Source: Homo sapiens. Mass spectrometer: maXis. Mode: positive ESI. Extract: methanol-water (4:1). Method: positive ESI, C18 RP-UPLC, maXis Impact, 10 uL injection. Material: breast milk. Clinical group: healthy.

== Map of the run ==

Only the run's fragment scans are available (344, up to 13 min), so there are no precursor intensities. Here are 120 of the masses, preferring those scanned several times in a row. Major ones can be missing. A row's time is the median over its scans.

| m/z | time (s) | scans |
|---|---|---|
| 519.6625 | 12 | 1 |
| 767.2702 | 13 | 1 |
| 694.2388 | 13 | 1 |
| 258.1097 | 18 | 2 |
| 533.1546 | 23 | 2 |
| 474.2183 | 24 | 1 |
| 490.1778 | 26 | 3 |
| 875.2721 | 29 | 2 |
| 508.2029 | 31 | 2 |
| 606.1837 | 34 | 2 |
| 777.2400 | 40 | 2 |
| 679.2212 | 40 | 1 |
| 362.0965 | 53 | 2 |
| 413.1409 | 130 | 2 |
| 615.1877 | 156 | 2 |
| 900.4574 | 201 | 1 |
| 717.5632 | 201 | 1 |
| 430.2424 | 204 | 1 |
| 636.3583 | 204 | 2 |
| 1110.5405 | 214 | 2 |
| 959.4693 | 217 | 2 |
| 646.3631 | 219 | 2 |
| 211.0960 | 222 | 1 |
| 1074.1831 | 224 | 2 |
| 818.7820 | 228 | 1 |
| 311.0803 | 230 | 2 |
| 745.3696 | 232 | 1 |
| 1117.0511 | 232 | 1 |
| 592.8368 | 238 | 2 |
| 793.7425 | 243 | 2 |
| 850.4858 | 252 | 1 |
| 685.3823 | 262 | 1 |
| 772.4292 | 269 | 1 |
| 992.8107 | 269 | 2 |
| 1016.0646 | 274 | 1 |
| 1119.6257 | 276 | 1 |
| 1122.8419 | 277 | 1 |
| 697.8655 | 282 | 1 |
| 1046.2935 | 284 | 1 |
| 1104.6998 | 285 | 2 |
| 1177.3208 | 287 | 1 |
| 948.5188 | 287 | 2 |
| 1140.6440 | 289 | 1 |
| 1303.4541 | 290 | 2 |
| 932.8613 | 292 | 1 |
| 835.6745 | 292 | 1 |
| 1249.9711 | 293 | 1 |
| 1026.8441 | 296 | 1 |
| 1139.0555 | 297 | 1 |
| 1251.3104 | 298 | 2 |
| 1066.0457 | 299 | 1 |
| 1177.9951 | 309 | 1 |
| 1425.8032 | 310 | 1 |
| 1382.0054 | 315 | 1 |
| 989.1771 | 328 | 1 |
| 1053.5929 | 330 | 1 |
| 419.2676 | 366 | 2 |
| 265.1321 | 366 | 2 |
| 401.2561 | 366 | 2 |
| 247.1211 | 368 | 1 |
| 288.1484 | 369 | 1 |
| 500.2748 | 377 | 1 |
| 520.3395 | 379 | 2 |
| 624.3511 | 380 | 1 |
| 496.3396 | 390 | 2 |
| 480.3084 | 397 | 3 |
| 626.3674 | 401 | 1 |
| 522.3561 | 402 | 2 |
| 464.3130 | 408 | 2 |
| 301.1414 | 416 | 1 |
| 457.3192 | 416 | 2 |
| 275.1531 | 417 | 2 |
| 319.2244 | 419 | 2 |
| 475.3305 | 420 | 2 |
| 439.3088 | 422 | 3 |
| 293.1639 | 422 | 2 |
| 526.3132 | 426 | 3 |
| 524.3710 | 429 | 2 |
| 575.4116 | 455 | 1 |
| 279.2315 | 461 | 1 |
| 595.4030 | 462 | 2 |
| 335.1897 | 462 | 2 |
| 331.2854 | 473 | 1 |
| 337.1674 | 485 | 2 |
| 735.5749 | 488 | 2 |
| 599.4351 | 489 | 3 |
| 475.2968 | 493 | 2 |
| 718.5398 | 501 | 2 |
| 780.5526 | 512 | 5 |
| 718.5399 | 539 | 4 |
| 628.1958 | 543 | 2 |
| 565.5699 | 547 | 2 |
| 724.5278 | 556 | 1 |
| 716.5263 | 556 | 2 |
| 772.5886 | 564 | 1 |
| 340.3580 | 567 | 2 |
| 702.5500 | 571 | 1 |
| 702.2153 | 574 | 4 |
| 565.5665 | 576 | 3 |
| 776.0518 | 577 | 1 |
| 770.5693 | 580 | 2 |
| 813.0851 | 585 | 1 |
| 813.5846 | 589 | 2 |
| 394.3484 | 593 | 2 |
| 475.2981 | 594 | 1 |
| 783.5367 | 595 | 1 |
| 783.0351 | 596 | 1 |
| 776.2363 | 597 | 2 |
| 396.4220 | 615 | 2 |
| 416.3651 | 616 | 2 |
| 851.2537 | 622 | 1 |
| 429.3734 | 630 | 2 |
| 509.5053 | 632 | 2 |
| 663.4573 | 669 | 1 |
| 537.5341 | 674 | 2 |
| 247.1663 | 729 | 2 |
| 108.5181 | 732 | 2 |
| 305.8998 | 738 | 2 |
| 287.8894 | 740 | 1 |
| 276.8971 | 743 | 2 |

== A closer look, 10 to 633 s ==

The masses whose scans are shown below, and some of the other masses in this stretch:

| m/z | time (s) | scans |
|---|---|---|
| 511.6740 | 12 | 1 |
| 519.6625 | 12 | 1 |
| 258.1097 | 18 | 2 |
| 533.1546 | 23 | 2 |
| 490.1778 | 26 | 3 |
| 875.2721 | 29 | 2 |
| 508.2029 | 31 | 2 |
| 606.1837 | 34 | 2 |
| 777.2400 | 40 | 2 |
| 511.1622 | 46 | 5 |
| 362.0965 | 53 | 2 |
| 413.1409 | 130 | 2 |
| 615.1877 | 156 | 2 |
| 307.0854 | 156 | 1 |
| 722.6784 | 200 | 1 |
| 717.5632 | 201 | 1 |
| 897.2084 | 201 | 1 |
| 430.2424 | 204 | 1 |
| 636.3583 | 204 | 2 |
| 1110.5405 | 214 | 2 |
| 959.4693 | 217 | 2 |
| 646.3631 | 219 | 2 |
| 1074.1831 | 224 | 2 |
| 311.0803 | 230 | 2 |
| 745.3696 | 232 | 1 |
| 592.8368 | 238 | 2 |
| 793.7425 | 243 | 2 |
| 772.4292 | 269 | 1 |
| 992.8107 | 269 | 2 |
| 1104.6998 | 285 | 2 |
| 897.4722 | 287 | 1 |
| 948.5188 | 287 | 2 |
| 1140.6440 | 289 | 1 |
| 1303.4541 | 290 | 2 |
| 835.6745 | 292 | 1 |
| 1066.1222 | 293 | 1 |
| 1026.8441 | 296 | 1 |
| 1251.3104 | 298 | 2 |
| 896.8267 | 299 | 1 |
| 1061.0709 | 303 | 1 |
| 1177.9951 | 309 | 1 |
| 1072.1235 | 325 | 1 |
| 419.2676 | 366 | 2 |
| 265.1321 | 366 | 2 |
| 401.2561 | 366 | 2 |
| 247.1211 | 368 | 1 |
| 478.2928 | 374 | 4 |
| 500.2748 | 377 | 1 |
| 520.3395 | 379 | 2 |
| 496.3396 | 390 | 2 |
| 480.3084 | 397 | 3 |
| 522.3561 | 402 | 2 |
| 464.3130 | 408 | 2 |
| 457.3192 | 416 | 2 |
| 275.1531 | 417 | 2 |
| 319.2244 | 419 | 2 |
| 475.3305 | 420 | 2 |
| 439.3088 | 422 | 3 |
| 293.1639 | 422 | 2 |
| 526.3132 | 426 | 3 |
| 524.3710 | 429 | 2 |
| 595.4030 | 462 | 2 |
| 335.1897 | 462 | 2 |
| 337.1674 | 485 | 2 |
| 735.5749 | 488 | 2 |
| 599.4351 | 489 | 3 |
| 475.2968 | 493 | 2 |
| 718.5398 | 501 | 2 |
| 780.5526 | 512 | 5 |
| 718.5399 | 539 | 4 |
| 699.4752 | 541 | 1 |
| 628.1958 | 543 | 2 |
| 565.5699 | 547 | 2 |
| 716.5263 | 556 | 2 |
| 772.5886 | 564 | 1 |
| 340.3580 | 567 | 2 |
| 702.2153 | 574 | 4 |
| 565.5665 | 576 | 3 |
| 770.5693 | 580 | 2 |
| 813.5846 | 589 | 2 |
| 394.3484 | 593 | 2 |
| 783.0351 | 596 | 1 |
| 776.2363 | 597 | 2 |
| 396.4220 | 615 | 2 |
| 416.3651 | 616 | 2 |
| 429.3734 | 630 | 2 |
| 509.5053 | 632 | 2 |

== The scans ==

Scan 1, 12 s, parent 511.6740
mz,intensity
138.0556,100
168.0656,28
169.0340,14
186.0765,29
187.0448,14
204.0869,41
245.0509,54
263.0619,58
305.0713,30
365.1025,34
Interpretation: Low-mass fragments fit 138.0556 C7H8NO2+.

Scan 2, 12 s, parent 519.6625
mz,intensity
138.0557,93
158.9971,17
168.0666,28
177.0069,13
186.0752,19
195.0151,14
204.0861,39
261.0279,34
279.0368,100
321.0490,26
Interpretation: Low-mass fragments fit 168.0666 C8H10NO3+, 138.0557 C7H8NO2+.

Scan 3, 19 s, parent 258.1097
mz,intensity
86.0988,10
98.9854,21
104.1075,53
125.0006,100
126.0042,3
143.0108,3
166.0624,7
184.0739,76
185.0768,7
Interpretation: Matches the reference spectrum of Glycero-3-phosphocholine. Formula C8H20NO6P, ion [M+H]+, structure C[N+](C)(C)CCOP(=O)([O-])OCC(O)CO.
Assigned peaks:
- 184.0739: C5H15NO4P+ phosphocholine head group
- 166.0624: C5H13NO3P+ from *P(=O)([O-])OCC[N+](C)(C)C
- 125.0006: C2H6O4P+ (C6H15NO2 lost)
- 104.1075: C5H14NO+ choline
- 98.9854: H4O4P+ (C8H17NO2 lost)

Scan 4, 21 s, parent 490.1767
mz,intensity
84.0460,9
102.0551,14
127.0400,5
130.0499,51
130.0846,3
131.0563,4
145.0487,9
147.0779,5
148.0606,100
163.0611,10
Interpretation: Probably not a sample metabolite as such: magnesium adduct ion, MgC17H30N4O11+. Estimated probability 0.56.

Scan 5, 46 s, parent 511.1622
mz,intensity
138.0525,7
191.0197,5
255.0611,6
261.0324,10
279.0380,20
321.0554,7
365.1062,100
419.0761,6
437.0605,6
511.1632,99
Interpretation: C18H32NaO15+; most likely C18H32O15 as [M+Na]+. No structure assigned. Estimated probability 0.94.
Chance of each structure for C18H32O15 [M+Na]+:
- CC1OC(OC2C(O)C(CO)OC(O)C2OC2OC(CO)C(O)C(O)C2O)C(O)C(O)C1O: 0.06
- Glycan 3-Fucosyllactose, CC1OC(OC2C(O)C(O)OC(CO)C2OC2OC(CO)C(O)C(O)C2O)C(O)C(O)C1O: 0.04
- alpha-Fucp-(1->2)-Galp-(1->3)-Glcp, CC1OC(OC2C(OC3C(O)C(O)OC(CO)C3O)OC(CO)C(O)C2O)C(O)C(O)C1O: 0.04
- CC1OC(OC2C(OC3C(O)OC(CO)C(O)C3O)OC(CO)C(O)C2O)C(O)C(O)C1O: 0.04
- alpha-Fucp-(1->3)-Galp-(1->6)-Galp, CC1OC(OC2C(O)C(CO)OC(OCC3OC(O)C(O)C(O)C3O)C2O)C(O)C(O)C1O: 0.04
- something else: 0.78
Assigned peaks:
- 511.1632: precursor
- 365.1062: C12H22NaO11+ (C6H10O4 lost)
- 191.0197: C6H7O7+

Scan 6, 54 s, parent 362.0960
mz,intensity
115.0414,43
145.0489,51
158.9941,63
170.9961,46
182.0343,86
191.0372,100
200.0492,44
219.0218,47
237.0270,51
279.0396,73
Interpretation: Precursor loses C6H12O6 to 182.0343.

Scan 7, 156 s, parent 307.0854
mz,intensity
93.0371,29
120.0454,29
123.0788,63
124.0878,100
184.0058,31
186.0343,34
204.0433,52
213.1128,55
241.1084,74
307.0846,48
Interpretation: Tentatively Cc1cc(C)nc(NS(=O)(=O)c2ccc(NC=O)cc2)n1 (C13H14N4O3S, [M+H]+). Estimated probability 0.70. Likely class: Benzene and substituted derivatives.
Chance of each structure for C13H14N4O3S [M+H]+:
- Cc1cc(C)nc(NS(=O)(=O)c2ccc(NC=O)cc2)n1: 0.70
- something else: 0.30
Assigned peaks:
- 307.0846: precursor
- 241.1084: C13H13N4O+ (H2O2S lost)
- 213.1128: C12H13N4+ (CH2O3S lost)
- 186.0343: C6H8N3O2S+ (C7H7NO lost)
- 184.0058: C7H6NO3S+ (C6H9N3 lost)
- 124.0878: C6H10N3+ (C7H5NO3S lost)
- 123.0788: C6H9N3+•
- 120.0454: C7H6NO+ (C6H9N3O2S lost)
- 93.0371: C3H9OS+

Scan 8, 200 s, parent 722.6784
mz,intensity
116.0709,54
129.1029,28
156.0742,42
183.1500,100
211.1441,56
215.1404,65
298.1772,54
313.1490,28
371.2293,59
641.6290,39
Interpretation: Low-mass fragments fit 129.1029 C6H13N2O+, 116.0709 C5H10NO2+.

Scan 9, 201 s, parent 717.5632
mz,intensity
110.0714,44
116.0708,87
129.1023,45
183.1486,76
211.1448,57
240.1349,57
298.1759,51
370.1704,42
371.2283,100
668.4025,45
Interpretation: Low-mass fragments fit 116.0708 C5H10NO2+.

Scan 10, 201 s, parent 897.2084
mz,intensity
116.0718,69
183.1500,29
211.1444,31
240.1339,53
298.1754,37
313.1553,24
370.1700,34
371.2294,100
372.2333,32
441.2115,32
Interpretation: Low-mass fragments fit 116.0718 C5H10NO2+.

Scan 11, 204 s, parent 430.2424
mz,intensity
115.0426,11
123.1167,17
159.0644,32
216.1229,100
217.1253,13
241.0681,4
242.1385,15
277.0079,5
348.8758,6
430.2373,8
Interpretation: [M+H]+ of C21H35NO8, probably COC(=O)CCC(=O)OCCN1C(C)(C)CC(OC(=O)CCC(=O)OC)CC1(C)C. Estimated probability 0.75.
Chance of each structure for C21H35NO8 [M+H]+:
- COC(=O)CCC(=O)OCCN1C(C)(C)CC(OC(=O)CCC(=O)OC)CC1(C)C: 0.75
- something else: 0.25
Assigned peaks:
- 242.1385: C12H20NO4+ (C9H16O4 lost)
- 216.1229: C10H18NO4+
- 159.0644: C7H11O4+ from *CCOC(=O)CCC(=O)OC
- 123.1167: C9H15+
- 115.0426: C8H5N+•

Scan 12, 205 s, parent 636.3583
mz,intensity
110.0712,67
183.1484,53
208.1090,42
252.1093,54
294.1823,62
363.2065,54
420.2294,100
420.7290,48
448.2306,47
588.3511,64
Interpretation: Low-mass fragments fit 110.0712 C5H8N3+. Often a marker: 110.0712 (histidine immonium); isomers are possible.

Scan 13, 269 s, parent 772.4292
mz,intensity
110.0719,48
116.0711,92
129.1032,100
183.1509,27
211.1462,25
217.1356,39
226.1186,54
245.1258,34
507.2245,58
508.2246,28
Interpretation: Low-mass fragments fit 129.1032 C6H13N2O+, 116.0711 C5H10NO2+.

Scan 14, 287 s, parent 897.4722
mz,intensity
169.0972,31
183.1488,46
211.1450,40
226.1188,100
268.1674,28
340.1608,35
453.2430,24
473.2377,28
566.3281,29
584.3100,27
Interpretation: Not annotated.

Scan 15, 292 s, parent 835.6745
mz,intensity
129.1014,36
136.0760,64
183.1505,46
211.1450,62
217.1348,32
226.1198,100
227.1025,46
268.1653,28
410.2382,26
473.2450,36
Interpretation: Unknown.

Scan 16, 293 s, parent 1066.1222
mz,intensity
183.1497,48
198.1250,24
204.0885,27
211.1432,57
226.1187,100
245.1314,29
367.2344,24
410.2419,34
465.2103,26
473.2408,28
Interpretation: Unknown.

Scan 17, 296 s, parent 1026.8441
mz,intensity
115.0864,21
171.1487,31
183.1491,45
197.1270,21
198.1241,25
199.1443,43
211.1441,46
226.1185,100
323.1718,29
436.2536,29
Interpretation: Low-mass fragments fit 115.0864 C5H11N2O+.

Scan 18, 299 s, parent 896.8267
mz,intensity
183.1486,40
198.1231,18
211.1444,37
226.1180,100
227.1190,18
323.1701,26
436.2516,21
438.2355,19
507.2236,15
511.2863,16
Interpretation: Not annotated.

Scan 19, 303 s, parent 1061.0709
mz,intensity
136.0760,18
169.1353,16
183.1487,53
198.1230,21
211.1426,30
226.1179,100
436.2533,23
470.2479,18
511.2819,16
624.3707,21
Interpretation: No confident match or formula.

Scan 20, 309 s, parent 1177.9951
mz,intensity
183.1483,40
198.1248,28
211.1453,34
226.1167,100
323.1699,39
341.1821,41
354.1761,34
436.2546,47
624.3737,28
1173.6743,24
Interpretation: Unknown.

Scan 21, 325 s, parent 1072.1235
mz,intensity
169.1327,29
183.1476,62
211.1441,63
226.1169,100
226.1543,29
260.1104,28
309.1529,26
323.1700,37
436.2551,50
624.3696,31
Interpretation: Unknown.

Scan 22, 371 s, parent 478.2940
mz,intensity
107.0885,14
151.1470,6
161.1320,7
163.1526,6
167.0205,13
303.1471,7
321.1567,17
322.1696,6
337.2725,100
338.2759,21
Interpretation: [M+H]+ of LPE 18:2, C23H44NO7P (rule-based lipid annotation).
Assigned peaks:
- 337.2725: C21H37O3+ (C2H8NO4P lost)
- 167.0205: C7H5NO4+•
- 161.1320: C12H17+

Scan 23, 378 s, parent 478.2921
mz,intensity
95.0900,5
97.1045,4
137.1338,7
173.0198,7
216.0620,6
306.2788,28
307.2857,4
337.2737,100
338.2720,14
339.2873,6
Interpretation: lysophosphatidylethanolamine; LPE 18:2; C23H44NO7P; [M+H]+. The chain is known only by its carbons and double bonds.
Assigned peaks:
- 337.2737: C21H37O3+ (C2H8NO4P lost)
- 306.2788: C20H36NO+ (C3H9O6P lost)
- 137.1338: C10H17+

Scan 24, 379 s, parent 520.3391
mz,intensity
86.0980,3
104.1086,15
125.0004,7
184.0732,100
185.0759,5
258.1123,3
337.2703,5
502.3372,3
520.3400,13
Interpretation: lysophosphatidylcholine; LPC 18:2; C26H50NO7P; [M+H]+.
Assigned peaks:
- 520.3400: precursor
- 184.0732: C5H15NO4P+
- 125.0004: C2H6O4P+

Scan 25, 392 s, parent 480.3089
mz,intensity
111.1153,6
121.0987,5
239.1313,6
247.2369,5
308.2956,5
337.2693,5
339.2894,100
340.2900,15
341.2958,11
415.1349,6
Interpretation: Fragments are those of a lysophosphatidylethanolamine. Mass fits LPE 18:1, C23H46NO7P, as [M+H]+.
Assigned peaks:
- 339.2894: C21H39O3+ (C2H8NO4P lost)
- 308.2956: C20H38NO+ (C3H9O6P lost)

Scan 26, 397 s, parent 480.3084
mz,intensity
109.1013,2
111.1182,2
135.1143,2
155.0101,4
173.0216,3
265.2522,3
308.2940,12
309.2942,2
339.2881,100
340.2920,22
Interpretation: Lipid: LPE 18:1 (C23H46NO7P, [M+H]+).
Assigned peaks:
- 339.2881: C21H39O3+ (C2H8NO4P lost)
- 308.2940: C20H38NO+ (C3H9O6P lost)
- 155.0101: C3H8O5P+

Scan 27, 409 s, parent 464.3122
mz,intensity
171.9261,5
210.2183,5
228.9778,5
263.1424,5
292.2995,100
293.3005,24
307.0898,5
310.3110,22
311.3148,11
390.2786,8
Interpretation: C23H47NO6P+; most likely C23H46NO6P as [M+H]+. No structure assigned. Estimated probability 0.93. Likely class: Glycerophospholipids.
Chance of each structure for C23H46NO6P [M+H]+:
- CCCCCC=CCC=CCCCCCCCCNCCOP(=O)(O)OCC(O)CO (in silico): 0.14
- something else: 0.86
Assigned peaks:
- 390.2786: C20H41NO4P+ (C3H6O2 lost)
- 310.3110: C20H40NO+ (C3H7O5P lost)
- 292.2995: C20H38N+ (C3H9O6P lost)
- 263.1424: C12H24O4P+

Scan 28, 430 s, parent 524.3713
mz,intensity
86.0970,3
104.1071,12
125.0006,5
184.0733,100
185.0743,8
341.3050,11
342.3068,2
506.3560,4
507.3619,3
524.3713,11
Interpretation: Fragments are those of a lysophosphatidylcholine. Mass fits LPC 18:0, C26H54NO7P, as [M+H]+. Branching and the place of the chain on the backbone are not determined.
Assigned peaks:
- 524.3713: precursor
- 341.3050: C21H41O3+ (C5H14NO4P lost)
- 184.0733: C5H15NO4P+
- 125.0006: C2H6O4P+
- 104.1071: C5H14NO+

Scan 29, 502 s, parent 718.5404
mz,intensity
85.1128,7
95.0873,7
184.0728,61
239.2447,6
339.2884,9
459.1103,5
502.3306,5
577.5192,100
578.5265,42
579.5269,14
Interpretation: Ion formula C39H77NO8P+; adduct and structure open. Estimated probability 1.00.
Assigned peaks:
- 578.5265: C33H73NO4P+ (C6H4O4 lost)
- 577.5192: C37H69O4+ (C2H8NO4P lost)
- 502.3306: C26H49NO6P+
- 339.2884: C21H39O3+
- 184.0728: C5H15NO4P+

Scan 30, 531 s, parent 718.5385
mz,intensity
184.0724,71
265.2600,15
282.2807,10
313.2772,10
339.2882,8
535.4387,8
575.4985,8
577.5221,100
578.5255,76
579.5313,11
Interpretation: Ion formula C39H77NO8P+; adduct and structure open. Estimated probability 1.00. Likely class: Glycerophospholipids.
Assigned peaks:
- 578.5255: C33H73NO4P+ (C6H4O4 lost)
- 577.5221: C37H69O4+ (C2H8NO4P lost)
- 535.4387: C33H59O5+
- 339.2882: C21H39O3+
- 313.2772: C22H35N+•
- 282.2807: C18H36NO+
- 184.0724: C5H15NO4P+

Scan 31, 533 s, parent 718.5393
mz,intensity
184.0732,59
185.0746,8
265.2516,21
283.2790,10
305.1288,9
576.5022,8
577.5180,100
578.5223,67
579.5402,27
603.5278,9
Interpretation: Ion formula C39H77NO8P+; adduct and structure open. Estimated probability 0.98. Likely class: Glycerophospholipids.
Assigned peaks:
- 577.5180: C37H69O4+ (C2H8NO4P lost)
- 576.5022: C36H66NO4+
- 305.1288: C17H22O3P+
- 265.2516: C18H33O+
- 184.0732: C5H15NO4P+

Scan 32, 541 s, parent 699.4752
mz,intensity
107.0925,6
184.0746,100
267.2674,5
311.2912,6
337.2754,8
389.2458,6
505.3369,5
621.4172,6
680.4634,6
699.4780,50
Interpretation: Tentative composition C37H68N2O8P+.
Assigned peaks:
- 699.4780: precursor
- 267.2674: C18H35O+
- 184.0746: C5H15NO4P+

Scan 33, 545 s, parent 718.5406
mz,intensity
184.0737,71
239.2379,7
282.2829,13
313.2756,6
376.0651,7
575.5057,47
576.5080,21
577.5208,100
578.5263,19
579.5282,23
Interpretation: Ion formula C39H77NO8P+; adduct and structure open. Estimated probability 0.99.
Assigned peaks:
- 577.5208: C37H69O4+ (C2H8NO4P lost)
- 575.5057: C37H67O4+
- 313.2756: C19H37O3+
- 239.2379: C16H31O+
- 184.0737: C5H15NO4P+

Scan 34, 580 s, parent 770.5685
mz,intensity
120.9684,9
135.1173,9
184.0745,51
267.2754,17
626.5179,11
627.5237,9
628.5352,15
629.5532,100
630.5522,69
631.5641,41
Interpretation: Ion formula C43H81NO8P+; adduct and structure open. Estimated probability 0.99.
Assigned peaks:
- 631.5641: C41H75O4+ (C2H6NO4P lost)
- 629.5532: C41H73O4+ (C2H8NO4P lost)
- 626.5179: C40H68NO4+
- 184.0745: C5H15NO4P+
- 135.1173: C10H15+
- 120.9684: C2H2O4P+

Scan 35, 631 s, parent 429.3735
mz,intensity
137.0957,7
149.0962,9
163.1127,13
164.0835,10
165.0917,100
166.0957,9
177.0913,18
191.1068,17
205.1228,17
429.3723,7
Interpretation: Ion formula C29H49O2+; adduct and structure open. Estimated probability 0.98. Likely class: Prenol lipids.
Chance of each structure for C29H48O2 [M+H]+:
- Cc1c(C)c2c(c(C)c1O)CCC(C)(C=CCC(C)CCCC(C)CCCC(C)C)O2: 0.26
- something else: 0.74
Assigned peaks:
- 429.3723: precursor
- 205.1228: C13H17O2+
- 191.1068: C12H15O2+
- 177.0913: C11H13O2+
- 165.0917: C10H13O2+
- 164.0835: C10H12O2+•
- 163.1127: C11H15O+
- 149.0962: C10H13O+
- 137.0957: C9H13O+

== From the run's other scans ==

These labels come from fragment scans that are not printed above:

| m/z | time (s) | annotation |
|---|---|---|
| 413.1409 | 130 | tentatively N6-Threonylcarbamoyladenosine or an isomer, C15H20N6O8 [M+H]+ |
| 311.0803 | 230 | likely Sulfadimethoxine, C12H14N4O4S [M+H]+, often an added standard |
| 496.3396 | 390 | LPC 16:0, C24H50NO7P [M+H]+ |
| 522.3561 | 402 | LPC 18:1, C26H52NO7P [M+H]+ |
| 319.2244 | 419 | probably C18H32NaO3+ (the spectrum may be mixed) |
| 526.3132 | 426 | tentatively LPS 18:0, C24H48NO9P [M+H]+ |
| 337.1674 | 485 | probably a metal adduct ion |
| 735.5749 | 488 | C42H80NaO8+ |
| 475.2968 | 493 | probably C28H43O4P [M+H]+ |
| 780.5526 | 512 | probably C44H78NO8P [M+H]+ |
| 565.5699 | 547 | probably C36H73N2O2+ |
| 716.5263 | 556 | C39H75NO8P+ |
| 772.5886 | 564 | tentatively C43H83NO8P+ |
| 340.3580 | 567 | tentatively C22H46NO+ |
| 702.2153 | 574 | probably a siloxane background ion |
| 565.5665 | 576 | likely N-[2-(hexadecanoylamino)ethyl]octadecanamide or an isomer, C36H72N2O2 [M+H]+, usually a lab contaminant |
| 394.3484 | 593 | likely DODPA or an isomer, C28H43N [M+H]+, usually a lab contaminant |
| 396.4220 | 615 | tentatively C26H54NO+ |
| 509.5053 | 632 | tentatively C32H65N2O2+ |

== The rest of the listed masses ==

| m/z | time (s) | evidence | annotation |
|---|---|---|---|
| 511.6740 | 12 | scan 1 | unknown |
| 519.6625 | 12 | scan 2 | unknown |
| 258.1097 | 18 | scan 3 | putatively Glycero-3-phosphocholine, C8H20NO6P [M+H]+ |
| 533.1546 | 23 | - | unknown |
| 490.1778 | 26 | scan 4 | probably a magnesium adduct ion |
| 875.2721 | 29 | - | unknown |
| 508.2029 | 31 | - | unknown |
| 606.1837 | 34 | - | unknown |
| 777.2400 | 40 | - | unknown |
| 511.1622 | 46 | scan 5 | probably C18H32O15 [M+Na]+ |
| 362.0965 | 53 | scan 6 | unknown |
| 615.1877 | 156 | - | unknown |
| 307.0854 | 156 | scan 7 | tentatively Cc1cc(C)nc(NS(=O)(=O)c2ccc(NC=O)cc2)n1, C13H14N4O3S [M+H]+ |
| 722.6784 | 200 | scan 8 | unknown |
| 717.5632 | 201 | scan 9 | unknown |
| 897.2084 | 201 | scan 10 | unknown |
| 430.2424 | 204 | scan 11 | likely COC(=O)CCC(=O)OCCN1C(C)(C)CC(OC(=O)CCC(=O)OC)CC1(C)C, C21H35NO8 [M+H]+, usually a lab contaminant |
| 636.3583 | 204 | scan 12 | unknown |
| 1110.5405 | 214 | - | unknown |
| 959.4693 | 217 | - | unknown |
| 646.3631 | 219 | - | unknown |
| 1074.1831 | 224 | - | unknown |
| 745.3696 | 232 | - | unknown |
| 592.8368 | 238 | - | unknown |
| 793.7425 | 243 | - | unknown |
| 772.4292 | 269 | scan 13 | unknown |
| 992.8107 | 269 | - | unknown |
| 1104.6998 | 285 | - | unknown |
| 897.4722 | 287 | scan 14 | unknown |
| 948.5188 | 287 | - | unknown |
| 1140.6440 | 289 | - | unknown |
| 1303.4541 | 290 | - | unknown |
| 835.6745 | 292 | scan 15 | unknown |
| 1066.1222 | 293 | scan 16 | unknown |
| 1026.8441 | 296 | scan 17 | unknown |
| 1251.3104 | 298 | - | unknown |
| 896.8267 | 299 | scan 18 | unknown |
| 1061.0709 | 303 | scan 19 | unknown |
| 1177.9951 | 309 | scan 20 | unknown |
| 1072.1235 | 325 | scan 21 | unknown |
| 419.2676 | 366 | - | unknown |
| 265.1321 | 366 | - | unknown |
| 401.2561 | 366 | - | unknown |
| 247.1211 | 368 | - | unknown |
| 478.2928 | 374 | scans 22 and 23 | LPE 18:2, C23H44NO7P [M+H]+ |
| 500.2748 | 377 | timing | probably [M+Na]+ of the molecule that gives 478.2928 (LPE 18:2) |
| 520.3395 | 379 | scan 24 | LPC 18:2, C26H50NO7P [M+H]+ |
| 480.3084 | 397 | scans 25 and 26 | LPE 18:1, C23H46NO7P [M+H]+ |
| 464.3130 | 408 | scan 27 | probably C23H46NO6P [M+H]+ |
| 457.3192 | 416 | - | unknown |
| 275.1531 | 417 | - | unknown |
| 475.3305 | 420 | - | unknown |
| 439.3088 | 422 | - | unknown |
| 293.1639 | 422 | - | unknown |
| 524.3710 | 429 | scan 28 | LPC 18:0, C26H54NO7P [M+H]+ |
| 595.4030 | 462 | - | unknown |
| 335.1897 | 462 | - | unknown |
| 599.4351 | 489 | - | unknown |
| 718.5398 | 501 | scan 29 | C39H77NO8P+ |
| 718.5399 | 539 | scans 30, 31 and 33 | C39H77NO8P+ |
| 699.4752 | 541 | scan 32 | tentatively C37H68N2O8P+ |
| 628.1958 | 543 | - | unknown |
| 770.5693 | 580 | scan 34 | C43H81NO8P+ |
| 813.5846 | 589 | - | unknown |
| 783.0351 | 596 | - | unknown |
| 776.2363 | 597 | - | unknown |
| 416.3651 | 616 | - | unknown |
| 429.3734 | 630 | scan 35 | C29H49O2+ |

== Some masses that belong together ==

- At 374 s, 2 masses probably come from one molecule, LPE 18:2 (C23H44NO7P): 478.2928 [M+H]+ and 500.2748 [M+Na]+.